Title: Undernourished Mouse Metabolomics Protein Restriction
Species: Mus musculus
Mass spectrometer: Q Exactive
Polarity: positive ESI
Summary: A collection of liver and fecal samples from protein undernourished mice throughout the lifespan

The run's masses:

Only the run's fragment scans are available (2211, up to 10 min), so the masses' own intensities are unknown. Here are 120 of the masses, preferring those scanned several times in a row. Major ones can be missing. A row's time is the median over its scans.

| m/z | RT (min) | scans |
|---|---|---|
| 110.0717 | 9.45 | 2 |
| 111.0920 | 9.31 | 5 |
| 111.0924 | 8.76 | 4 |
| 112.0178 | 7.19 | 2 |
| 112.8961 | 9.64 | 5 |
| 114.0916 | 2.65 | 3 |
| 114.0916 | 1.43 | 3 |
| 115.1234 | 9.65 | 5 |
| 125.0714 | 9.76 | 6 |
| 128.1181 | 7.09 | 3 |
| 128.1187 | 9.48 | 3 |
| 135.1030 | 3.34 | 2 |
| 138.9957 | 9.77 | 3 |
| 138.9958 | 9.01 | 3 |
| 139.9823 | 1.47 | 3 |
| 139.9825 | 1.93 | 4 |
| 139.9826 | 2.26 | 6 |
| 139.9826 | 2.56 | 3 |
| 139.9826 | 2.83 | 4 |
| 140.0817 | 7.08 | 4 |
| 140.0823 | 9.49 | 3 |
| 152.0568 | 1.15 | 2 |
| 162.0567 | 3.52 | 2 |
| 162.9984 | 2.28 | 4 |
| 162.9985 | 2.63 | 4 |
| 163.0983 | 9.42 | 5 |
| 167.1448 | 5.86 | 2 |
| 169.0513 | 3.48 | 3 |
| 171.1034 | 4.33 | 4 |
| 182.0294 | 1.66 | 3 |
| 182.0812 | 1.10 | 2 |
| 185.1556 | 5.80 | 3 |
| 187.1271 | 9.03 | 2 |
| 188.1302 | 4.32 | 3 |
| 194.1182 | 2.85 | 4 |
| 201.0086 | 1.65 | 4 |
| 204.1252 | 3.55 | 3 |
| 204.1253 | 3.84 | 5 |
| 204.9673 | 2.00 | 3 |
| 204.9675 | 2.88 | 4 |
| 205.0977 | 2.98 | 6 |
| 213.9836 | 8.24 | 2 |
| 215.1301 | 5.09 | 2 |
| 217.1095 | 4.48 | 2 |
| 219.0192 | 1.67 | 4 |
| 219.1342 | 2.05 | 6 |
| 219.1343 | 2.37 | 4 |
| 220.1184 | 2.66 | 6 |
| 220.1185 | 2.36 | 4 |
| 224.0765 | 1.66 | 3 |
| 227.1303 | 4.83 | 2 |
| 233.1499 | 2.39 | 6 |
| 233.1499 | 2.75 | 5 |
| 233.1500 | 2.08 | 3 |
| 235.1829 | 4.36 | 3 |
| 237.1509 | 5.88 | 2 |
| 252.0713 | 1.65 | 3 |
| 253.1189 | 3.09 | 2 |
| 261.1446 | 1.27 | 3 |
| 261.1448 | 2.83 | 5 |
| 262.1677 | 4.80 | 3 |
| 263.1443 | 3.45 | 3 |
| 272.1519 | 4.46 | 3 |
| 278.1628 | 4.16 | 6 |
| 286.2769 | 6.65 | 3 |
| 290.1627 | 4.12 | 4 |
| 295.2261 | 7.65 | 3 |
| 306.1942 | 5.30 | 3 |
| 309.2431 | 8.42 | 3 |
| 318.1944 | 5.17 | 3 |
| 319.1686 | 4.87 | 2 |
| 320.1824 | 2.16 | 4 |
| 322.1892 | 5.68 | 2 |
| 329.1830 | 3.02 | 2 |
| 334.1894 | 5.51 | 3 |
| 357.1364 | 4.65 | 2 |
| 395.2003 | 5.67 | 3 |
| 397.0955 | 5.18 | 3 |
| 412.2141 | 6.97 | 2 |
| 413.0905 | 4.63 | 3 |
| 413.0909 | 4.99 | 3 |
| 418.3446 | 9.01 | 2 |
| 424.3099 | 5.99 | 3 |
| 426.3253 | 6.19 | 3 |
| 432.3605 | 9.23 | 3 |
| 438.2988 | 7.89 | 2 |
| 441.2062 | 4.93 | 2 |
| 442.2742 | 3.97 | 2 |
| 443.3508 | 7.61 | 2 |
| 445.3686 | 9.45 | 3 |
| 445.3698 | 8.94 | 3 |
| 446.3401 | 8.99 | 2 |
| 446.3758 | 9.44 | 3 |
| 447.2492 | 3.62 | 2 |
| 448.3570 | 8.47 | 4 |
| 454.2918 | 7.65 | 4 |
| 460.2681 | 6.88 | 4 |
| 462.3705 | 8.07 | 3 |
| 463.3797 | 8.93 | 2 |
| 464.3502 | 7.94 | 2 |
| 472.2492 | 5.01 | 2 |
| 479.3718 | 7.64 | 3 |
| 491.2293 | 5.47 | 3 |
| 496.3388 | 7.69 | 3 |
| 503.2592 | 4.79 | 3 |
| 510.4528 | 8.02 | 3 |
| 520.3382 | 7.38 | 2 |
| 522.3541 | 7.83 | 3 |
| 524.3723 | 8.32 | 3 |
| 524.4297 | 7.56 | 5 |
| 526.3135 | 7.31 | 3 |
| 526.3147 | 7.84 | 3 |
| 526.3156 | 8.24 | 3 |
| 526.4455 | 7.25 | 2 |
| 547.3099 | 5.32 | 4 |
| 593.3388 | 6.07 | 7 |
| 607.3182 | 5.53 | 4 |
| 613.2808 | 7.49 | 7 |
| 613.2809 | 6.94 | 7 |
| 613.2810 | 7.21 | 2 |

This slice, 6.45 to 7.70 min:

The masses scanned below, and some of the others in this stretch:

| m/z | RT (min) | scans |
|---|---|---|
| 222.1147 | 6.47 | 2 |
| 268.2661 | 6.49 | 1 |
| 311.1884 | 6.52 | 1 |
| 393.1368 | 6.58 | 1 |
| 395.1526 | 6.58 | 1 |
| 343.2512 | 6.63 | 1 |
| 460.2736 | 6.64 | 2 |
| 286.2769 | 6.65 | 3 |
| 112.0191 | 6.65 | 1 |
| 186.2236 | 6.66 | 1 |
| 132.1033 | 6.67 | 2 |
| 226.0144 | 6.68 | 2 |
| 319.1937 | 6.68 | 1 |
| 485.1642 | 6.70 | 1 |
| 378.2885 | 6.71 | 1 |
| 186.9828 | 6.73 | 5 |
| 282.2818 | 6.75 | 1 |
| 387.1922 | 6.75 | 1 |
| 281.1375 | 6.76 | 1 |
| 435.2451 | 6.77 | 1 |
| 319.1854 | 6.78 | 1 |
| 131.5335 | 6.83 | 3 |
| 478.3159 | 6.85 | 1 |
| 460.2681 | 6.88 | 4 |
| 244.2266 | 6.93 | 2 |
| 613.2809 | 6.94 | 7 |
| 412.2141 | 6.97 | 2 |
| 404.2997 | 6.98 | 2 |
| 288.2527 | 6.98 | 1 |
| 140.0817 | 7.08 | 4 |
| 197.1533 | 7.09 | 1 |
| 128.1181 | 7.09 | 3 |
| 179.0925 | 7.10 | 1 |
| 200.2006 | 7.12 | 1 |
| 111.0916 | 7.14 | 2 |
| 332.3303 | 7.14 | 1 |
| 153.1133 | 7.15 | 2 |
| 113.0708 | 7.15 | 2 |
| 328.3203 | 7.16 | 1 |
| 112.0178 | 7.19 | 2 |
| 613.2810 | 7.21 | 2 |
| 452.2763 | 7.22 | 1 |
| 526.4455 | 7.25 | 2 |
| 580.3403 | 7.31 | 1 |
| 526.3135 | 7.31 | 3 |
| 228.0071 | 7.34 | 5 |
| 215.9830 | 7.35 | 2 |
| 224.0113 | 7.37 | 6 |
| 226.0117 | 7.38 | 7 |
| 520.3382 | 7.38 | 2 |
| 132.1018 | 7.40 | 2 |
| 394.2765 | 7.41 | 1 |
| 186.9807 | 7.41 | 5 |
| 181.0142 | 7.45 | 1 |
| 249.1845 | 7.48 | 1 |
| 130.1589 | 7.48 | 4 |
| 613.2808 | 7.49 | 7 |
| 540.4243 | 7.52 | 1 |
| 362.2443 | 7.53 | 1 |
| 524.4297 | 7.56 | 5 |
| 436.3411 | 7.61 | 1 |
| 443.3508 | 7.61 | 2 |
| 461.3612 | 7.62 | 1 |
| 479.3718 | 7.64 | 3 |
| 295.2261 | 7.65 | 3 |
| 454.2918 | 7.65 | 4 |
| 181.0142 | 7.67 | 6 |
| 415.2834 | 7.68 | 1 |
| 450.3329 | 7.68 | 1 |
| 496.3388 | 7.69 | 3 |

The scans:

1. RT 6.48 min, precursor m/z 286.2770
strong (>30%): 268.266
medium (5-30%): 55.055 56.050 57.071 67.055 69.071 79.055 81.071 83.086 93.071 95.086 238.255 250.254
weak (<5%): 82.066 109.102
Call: C17H36NO2+; most likely C17H35NO2 as [M+H]+. No structure assigned. This scan alone may not settle the call. (p = 0.85).
Annotated peaks:
  55.055: C4H7+
  56.050: C3H6N+
  57.071: C4H9+
  67.055: C5H7+
  69.071: C5H9+
  79.055: C6H7+
  81.071: C6H9+
  82.066: C5H8N+
  83.086: C6H11+
  93.071: C7H9+
  95.086: C7H11+
  109.102: C8H13+
  238.255: C16H32N+ (CH4O2 lost)
  250.254: C17H32N+ (2 H2O lost)
  268.266: C17H34NO+ (H2O lost)

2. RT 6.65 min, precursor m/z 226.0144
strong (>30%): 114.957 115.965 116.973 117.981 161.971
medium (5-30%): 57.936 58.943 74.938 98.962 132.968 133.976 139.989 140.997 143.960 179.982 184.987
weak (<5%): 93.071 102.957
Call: Reads as inorganic or metal-containing ion. (p = 0.80)

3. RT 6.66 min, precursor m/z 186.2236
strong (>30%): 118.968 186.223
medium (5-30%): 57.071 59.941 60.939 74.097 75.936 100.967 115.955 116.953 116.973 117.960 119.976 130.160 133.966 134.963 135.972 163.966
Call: Ion formula C12H28N+; adduct and structure open. Much of the strong signal is not assigned to this ion.

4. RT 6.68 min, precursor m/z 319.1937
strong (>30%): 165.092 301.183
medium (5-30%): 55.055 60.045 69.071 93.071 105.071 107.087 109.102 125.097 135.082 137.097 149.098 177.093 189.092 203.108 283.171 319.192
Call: C19H27O4+; most likely C19H26O4 as [M+H]+. No structure assigned. This scan alone may not settle the call. (p = 0.78).
Annotated peaks:
  55.055: C4H7+
  69.071: C5H9+
  93.071: C7H9+
  105.071: C8H9+
  107.087: C8H11+
  109.102: C8H13+
  125.097: C8H13O+
  135.082: C9H11O+
  137.097: C9H13O+
  149.098: C10H13O+
  165.092: C10H13O2+
  177.093: C11H13O2+
  189.092: C12H13O2+
  203.108: C13H15O2+
  283.171: C19H23O2+ (2 H2O lost)
  301.183: C19H25O3+ (H2O lost)
  319.192: precursor

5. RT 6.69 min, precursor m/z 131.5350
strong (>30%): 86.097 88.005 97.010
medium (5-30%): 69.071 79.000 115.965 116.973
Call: No formula scored well. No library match.

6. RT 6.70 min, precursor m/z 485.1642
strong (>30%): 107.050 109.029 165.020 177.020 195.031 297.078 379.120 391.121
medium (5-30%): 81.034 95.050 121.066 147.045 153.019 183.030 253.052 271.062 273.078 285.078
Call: C29H25O7+; most likely C29H24O7 as [M+H]+. No structure assigned. This scan alone may not settle the call. (p = 0.89).
Annotated peaks:
  81.034: C5H5O+
  95.050: C6H7O+
  107.050: C7H7O+
  109.029: C6H5O2+
  121.066: C8H9O+
  147.045: C9H7O2+
  153.019: C7H5O4+
  165.020: C8H5O4+
  177.020: C9H5O4+
  183.030: C8H7O5+
  195.031: C9H7O5+
  253.052: C15H9O4+
  271.062: C15H11O5+
  273.078: C15H13O5+
  285.078: C16H13O5+
  297.078: C17H13O5+
  379.120: C22H19O6+
  391.121: C23H19O6+ (C6H6O lost)

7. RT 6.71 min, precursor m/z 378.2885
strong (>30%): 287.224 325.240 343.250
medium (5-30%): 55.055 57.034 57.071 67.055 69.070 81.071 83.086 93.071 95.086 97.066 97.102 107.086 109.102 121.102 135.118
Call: Tentatively the lipid MG 16:1;O2 (C19H36O6, [M+NH4]+). (p = 0.58).
Annotated peaks:
  55.055: C4H7+
  57.034: C3H5O+
  57.071: C4H9+
  67.055: C5H7+
  69.070: C5H9+
  81.071: C6H9+
  83.086: C6H11+
  93.071: C7H9+
  95.086: C7H11+
  97.066: C6H9O+
  97.102: C7H13+
  107.086: C8H11+
  109.102: C8H13+
  121.102: C9H13+
  135.118: C10H15+
  287.224: C16H31O4+ (C3H9NO2 lost)
  325.240: C19H33O4+ (2 H2O + NH3 lost)
  343.250: C19H35O5+ (H2O + NH3 lost)

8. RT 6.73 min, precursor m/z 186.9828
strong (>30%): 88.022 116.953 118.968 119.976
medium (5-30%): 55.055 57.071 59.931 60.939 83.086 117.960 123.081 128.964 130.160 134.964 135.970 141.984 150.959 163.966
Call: Reads as inorganic or metal-containing ion. (p = 0.80)

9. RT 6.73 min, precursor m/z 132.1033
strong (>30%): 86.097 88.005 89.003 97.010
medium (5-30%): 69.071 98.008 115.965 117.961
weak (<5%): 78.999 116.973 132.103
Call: Ion formula C6H14NO2+; adduct and structure open. This scan alone may not settle the call. Much of the strong signal is not assigned to this ion.

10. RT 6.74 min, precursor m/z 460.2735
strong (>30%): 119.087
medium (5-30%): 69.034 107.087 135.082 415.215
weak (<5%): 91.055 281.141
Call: Ion formula probably C26H38NO6+. This scan alone may not settle the call. (p = 0.70).
Annotated peaks:
  69.034: C4H5O+
  107.087: C8H11+
  119.087: C9H11+
  135.082: C9H11O+
  281.141: C15H21O5+
  415.215: C24H31O6+ (C2H7N lost)

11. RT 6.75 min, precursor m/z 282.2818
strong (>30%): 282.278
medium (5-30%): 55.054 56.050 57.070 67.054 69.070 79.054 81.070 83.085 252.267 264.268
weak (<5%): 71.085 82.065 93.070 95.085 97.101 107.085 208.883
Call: Ion formula probably C18H36NO+. This scan alone may not settle the call. (p = 0.84).
Annotated peaks:
  55.054: C4H7+
  56.050: C3H6N+
  57.070: C4H9+
  67.054: C5H7+
  69.070: C5H9+
  71.085: C5H11+
  79.054: C6H7+
  81.070: C6H9+
  82.065: C5H8N+
  83.085: C6H11+
  93.070: C7H9+
  95.085: C7H11+
  97.101: C7H13+
  107.085: C8H11+
  252.267: C17H34N+ (CH2O lost)
  264.268: C18H34N+ (H2O lost)
  282.278: precursor

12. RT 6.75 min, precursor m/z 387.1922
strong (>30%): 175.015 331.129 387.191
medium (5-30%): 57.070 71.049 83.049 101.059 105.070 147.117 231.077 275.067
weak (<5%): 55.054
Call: Ion formula probably C21H27N2O5+. (p = 0.75).
Annotated peaks:
  55.054: C4H7+
  57.070: C4H9+
  71.049: C4H7O+
  83.049: C5H7O+
  101.059: C5H9O2+
  105.070: C8H9+
  147.117: C11H15+
  231.077: C12H11N2O3+
  275.067: C13H11N2O5+
  331.129: C17H19N2O5+ (C4H8 lost)
  387.191: precursor

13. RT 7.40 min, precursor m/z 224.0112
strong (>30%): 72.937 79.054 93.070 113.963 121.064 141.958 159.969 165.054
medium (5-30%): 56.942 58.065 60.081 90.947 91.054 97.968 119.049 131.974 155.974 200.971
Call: Reads as inorganic or metal-containing ion. (p = 0.80)

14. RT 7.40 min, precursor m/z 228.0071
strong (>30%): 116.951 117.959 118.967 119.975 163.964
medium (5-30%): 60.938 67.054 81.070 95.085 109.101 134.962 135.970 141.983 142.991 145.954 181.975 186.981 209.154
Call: Reads as inorganic or metal-containing ion. (p = 0.80)

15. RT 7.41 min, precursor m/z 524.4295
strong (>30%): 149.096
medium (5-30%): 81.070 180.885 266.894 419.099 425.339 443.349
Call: Ion formula C31H58NO5+; adduct and structure open. This scan alone may not settle the call. (p = 0.91).
Annotated peaks:
  81.070: C6H9+
  149.096: C10H13O+
  425.339: C29H45O2+
  443.349: C29H47O3+

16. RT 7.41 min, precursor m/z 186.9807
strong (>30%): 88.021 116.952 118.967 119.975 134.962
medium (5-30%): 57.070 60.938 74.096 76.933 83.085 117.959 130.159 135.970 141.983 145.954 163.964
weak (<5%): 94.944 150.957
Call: Reads as inorganic or metal-containing ion. (p = 0.80)

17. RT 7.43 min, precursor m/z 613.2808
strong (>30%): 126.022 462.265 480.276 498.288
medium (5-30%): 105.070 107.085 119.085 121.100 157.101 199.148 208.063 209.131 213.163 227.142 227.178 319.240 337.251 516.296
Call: Tentatively 3-Sulfocholyltaurine, CC(CCC(=O)NCCS(=O)(=O)O)C1CCC2C3C(O)CC4CC(OS(=O)(=O)O)CCC4(C)C3CC(O)C12C or a related isomer (C26H45NO10S2, [M+NH4]+). (p = 0.52). Class: Steroids and steroid derivatives.
Annotated peaks:
  105.070: C8H9+
  107.085: C8H11+
  119.085: C9H11+
  121.100: C9H13+
  126.022: C2H8NO3S+
  157.101: C12H13+
  199.148: C15H19+
  213.163: C16H21+
  516.296: C26H46NO7S+ (H3NO3S lost)
Chance of each structure for C26H45NO10S2 [M+NH4]+:
  3-Sulfocholyltaurine, CC(CCC(=O)NCCS(=O)(=O)O)C1CCC2C3C(O)CC4CC(OS(=O)(=O)O)CCC4(C)C3CC(O)C12C 26%
  CC(CCC(=O)NCCS(=O)(=O)O)C1CCC2C3C(OS(=O)(=O)O)CC4CC(O)CCC4(C)C3CC(O)C12C 16%
  other 58%

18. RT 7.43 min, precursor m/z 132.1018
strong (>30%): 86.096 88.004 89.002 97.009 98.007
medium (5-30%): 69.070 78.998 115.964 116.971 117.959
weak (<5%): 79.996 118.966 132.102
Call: C6H14NO2+; most likely C6H13NO2 as [M+H]+. No structure assigned. Much of the strong signal is not assigned to this ion.

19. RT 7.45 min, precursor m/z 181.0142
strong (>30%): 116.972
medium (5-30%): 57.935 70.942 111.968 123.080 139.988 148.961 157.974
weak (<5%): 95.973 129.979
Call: Reads as inorganic or metal-containing ion. (p = 0.80)

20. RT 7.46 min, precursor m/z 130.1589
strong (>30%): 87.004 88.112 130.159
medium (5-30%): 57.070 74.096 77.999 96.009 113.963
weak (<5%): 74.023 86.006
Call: Ion formula C8H20N+; adduct and structure open. May be an in-source fragment.

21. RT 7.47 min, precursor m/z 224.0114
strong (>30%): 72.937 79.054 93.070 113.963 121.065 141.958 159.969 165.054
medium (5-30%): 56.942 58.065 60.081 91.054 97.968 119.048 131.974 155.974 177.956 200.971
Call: Reads as inorganic or metal-containing ion. (p = 0.80)

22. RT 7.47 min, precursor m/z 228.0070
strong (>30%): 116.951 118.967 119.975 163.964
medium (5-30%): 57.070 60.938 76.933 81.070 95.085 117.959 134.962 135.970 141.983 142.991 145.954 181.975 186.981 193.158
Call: Reads as inorganic or metal-containing ion. (p = 0.80)

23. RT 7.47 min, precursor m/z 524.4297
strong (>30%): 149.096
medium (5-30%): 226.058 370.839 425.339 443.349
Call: Ion formula C31H58NO5+; adduct and structure open. This scan alone may not settle the call. (p = 0.90).
Annotated peaks:
  149.096: C10H13O+
  425.339: C29H45O2+
  443.349: C29H47O3+

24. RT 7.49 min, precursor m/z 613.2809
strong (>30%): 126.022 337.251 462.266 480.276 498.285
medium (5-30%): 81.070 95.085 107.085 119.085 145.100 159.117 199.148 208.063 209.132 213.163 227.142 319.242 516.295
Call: Tentatively 3-Sulfocholyltaurine, CC(CCC(=O)NCCS(=O)(=O)O)C1CCC2C3C(O)CC4CC(OS(=O)(=O)O)CCC4(C)C3CC(O)C12C or a related isomer (C26H45NO10S2, [M+NH4]+). (p = 0.52). Class: Steroids and steroid derivatives.
Annotated peaks:
  81.070: C6H9+
  95.085: C7H11+
  107.085: C8H11+
  119.085: C9H11+
  126.022: C2H8NO3S+
  145.100: C11H13+
  159.117: C12H15+
  199.148: C15H19+
  213.163: C16H21+
  227.142: C16H19O+
Chance of each structure for C26H45NO10S2 [M+NH4]+:
  3-Sulfocholyltaurine, CC(CCC(=O)NCCS(=O)(=O)O)C1CCC2C3C(O)CC4CC(OS(=O)(=O)O)CCC4(C)C3CC(O)C12C 26%
  CC(CCC(=O)NCCS(=O)(=O)O)C1CCC2C3C(OS(=O)(=O)O)CC4CC(O)CCC4(C)C3CC(O)C12C 16%
  other 58%

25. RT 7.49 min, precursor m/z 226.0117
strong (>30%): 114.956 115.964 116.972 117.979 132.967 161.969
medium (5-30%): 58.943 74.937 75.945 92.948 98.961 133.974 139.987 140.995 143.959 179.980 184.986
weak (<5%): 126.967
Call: Reads as inorganic or metal-containing ion. (p = 0.80)

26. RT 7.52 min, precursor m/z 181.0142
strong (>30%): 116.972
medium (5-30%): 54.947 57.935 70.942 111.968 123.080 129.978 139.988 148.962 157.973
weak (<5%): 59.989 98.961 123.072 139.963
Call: Reads as inorganic or metal-containing ion. (p = 0.80)

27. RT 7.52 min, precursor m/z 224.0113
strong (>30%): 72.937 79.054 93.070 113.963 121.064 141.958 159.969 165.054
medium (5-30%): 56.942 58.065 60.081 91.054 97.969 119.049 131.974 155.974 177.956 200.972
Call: Reads as inorganic or metal-containing ion. (p = 0.80)

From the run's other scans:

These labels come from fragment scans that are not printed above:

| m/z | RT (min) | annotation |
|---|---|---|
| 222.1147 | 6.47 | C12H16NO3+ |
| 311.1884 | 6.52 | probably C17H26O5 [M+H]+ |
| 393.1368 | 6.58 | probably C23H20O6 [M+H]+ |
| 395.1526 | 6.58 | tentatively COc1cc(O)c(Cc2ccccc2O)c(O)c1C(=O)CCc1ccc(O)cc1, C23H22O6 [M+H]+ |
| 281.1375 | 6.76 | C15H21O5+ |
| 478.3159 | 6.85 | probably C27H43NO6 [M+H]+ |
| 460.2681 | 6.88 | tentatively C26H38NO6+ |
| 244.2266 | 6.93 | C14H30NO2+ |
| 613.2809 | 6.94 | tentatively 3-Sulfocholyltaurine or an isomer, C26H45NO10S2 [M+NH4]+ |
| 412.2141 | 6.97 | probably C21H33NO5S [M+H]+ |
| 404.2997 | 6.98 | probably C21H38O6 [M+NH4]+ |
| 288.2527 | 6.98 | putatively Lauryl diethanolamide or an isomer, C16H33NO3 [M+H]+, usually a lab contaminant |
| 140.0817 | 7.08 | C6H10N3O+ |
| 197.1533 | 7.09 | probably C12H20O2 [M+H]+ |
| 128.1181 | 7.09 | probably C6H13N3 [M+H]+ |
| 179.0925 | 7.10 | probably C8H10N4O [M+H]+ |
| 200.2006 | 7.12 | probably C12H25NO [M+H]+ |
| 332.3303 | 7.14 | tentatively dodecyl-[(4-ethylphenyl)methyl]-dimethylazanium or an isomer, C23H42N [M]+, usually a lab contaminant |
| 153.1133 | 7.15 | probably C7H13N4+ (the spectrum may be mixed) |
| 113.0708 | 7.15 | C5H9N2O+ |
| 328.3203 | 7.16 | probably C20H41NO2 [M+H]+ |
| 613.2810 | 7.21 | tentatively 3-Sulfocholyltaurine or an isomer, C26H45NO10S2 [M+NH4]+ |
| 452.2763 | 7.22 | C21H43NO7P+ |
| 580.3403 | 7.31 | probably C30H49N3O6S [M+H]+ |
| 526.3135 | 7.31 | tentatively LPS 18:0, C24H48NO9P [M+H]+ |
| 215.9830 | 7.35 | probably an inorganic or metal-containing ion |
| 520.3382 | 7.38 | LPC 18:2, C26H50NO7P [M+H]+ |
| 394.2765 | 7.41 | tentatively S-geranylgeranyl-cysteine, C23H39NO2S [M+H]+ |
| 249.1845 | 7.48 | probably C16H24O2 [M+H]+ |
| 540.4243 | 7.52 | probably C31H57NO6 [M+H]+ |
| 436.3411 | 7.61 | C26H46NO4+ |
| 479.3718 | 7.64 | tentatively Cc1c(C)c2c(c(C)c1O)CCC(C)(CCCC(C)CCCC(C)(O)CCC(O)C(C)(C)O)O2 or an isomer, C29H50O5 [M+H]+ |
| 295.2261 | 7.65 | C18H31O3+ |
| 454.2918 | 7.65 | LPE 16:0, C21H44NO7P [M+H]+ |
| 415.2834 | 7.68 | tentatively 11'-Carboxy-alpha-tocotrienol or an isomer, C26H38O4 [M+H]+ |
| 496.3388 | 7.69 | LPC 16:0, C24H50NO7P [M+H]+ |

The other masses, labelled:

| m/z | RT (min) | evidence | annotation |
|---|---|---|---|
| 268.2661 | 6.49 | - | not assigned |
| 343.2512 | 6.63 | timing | probably [M+H-H2O]+ of the molecule that gives 378.2885 (tentatively MG 16:1;O2) |
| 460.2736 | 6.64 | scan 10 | tentatively C26H38NO6+ |
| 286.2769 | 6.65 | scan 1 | probably C17H35NO2 [M+H]+ |
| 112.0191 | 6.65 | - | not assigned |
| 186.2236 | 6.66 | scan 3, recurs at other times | probably C12H28N+ (the spectrum may be mixed) (perhaps background, or a peak's tail) |
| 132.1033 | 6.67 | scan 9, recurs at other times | probably C6H14NO2+ (the spectrum may be mixed) (perhaps background, or a peak's tail) |
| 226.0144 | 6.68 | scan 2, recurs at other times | probably an inorganic or metal-containing ion (perhaps background, or a peak's tail) |
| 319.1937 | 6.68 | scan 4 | probably C19H26O4 [M+H]+ |
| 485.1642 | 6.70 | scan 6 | probably C29H24O7 [M+H]+ |
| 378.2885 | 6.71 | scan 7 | tentatively MG 16:1;O2, C19H36O6 [M+NH4]+ |
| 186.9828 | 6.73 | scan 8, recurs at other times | probably an inorganic or metal-containing ion (perhaps background, or a peak's tail) |
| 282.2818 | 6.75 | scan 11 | tentatively C18H36NO+ |
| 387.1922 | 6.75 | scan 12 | tentatively C21H27N2O5+ |
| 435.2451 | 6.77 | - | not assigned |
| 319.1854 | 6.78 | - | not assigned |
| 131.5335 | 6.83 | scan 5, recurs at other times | not assigned (perhaps background, or a peak's tail) |
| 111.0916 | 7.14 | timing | probably [M+H-NH3]+ of the molecule that gives 128.1181 (C6H13N3) |
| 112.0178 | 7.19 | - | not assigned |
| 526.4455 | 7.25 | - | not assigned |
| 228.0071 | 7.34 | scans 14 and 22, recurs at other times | probably an inorganic or metal-containing ion (perhaps background, or a peak's tail) |
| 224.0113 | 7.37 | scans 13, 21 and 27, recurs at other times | probably an inorganic or metal-containing ion (perhaps background, or a peak's tail) |
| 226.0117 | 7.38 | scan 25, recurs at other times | probably an inorganic or metal-containing ion (perhaps background, or a peak's tail) |
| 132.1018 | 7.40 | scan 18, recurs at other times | probably C6H13NO2 [M+H]+ (the spectrum may be mixed) (perhaps background, or a peak's tail) |
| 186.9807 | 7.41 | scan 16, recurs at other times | probably an inorganic or metal-containing ion (perhaps background, or a peak's tail) |
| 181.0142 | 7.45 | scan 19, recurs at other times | probably an inorganic or metal-containing ion (perhaps background, or a peak's tail) |
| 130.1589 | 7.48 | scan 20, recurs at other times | probably C8H20N+ (perhaps background, or a peak's tail) |
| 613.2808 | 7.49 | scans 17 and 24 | tentatively 3-Sulfocholyltaurine or an isomer, C26H45NO10S2 [M+NH4]+ |
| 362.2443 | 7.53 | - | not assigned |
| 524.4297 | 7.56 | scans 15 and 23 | probably C31H58NO5+ |
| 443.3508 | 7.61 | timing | probably [M+H-2H2O]+ of the molecule that gives 479.3718 (C29H50O5) |
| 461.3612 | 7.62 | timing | probably [M+H-H2O]+ of the molecule that gives 479.3718 (C29H50O5) |
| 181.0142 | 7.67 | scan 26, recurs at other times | probably an inorganic or metal-containing ion (perhaps background, or a peak's tail) |
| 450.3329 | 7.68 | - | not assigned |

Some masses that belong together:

- At 6.71 min, 2 masses probably come from one molecule, tentatively MG 16:1;O2 (C19H36O6): 378.2885 [M+NH4]+ and 343.2512 [M+H-H2O]+.
- At 7.09 min, 2 masses probably come from one molecule, C6H13N3: 128.1181 [M+H]+ and 111.0916 [M+H-NH3]+.
- At 7.64 min, 3 masses probably come from one molecule, tentatively Cc1c(C)c2c(c(C)c1O)CCC(C)(CCCC(C)CCCC(C)(O)CCC(O)C(C)(C)O)O2 or an isomer (C29H50O5): 479.3718 [M+H]+, 461.3612 [M+H-H2O]+ and 443.3508 [M+H-2H2O]+.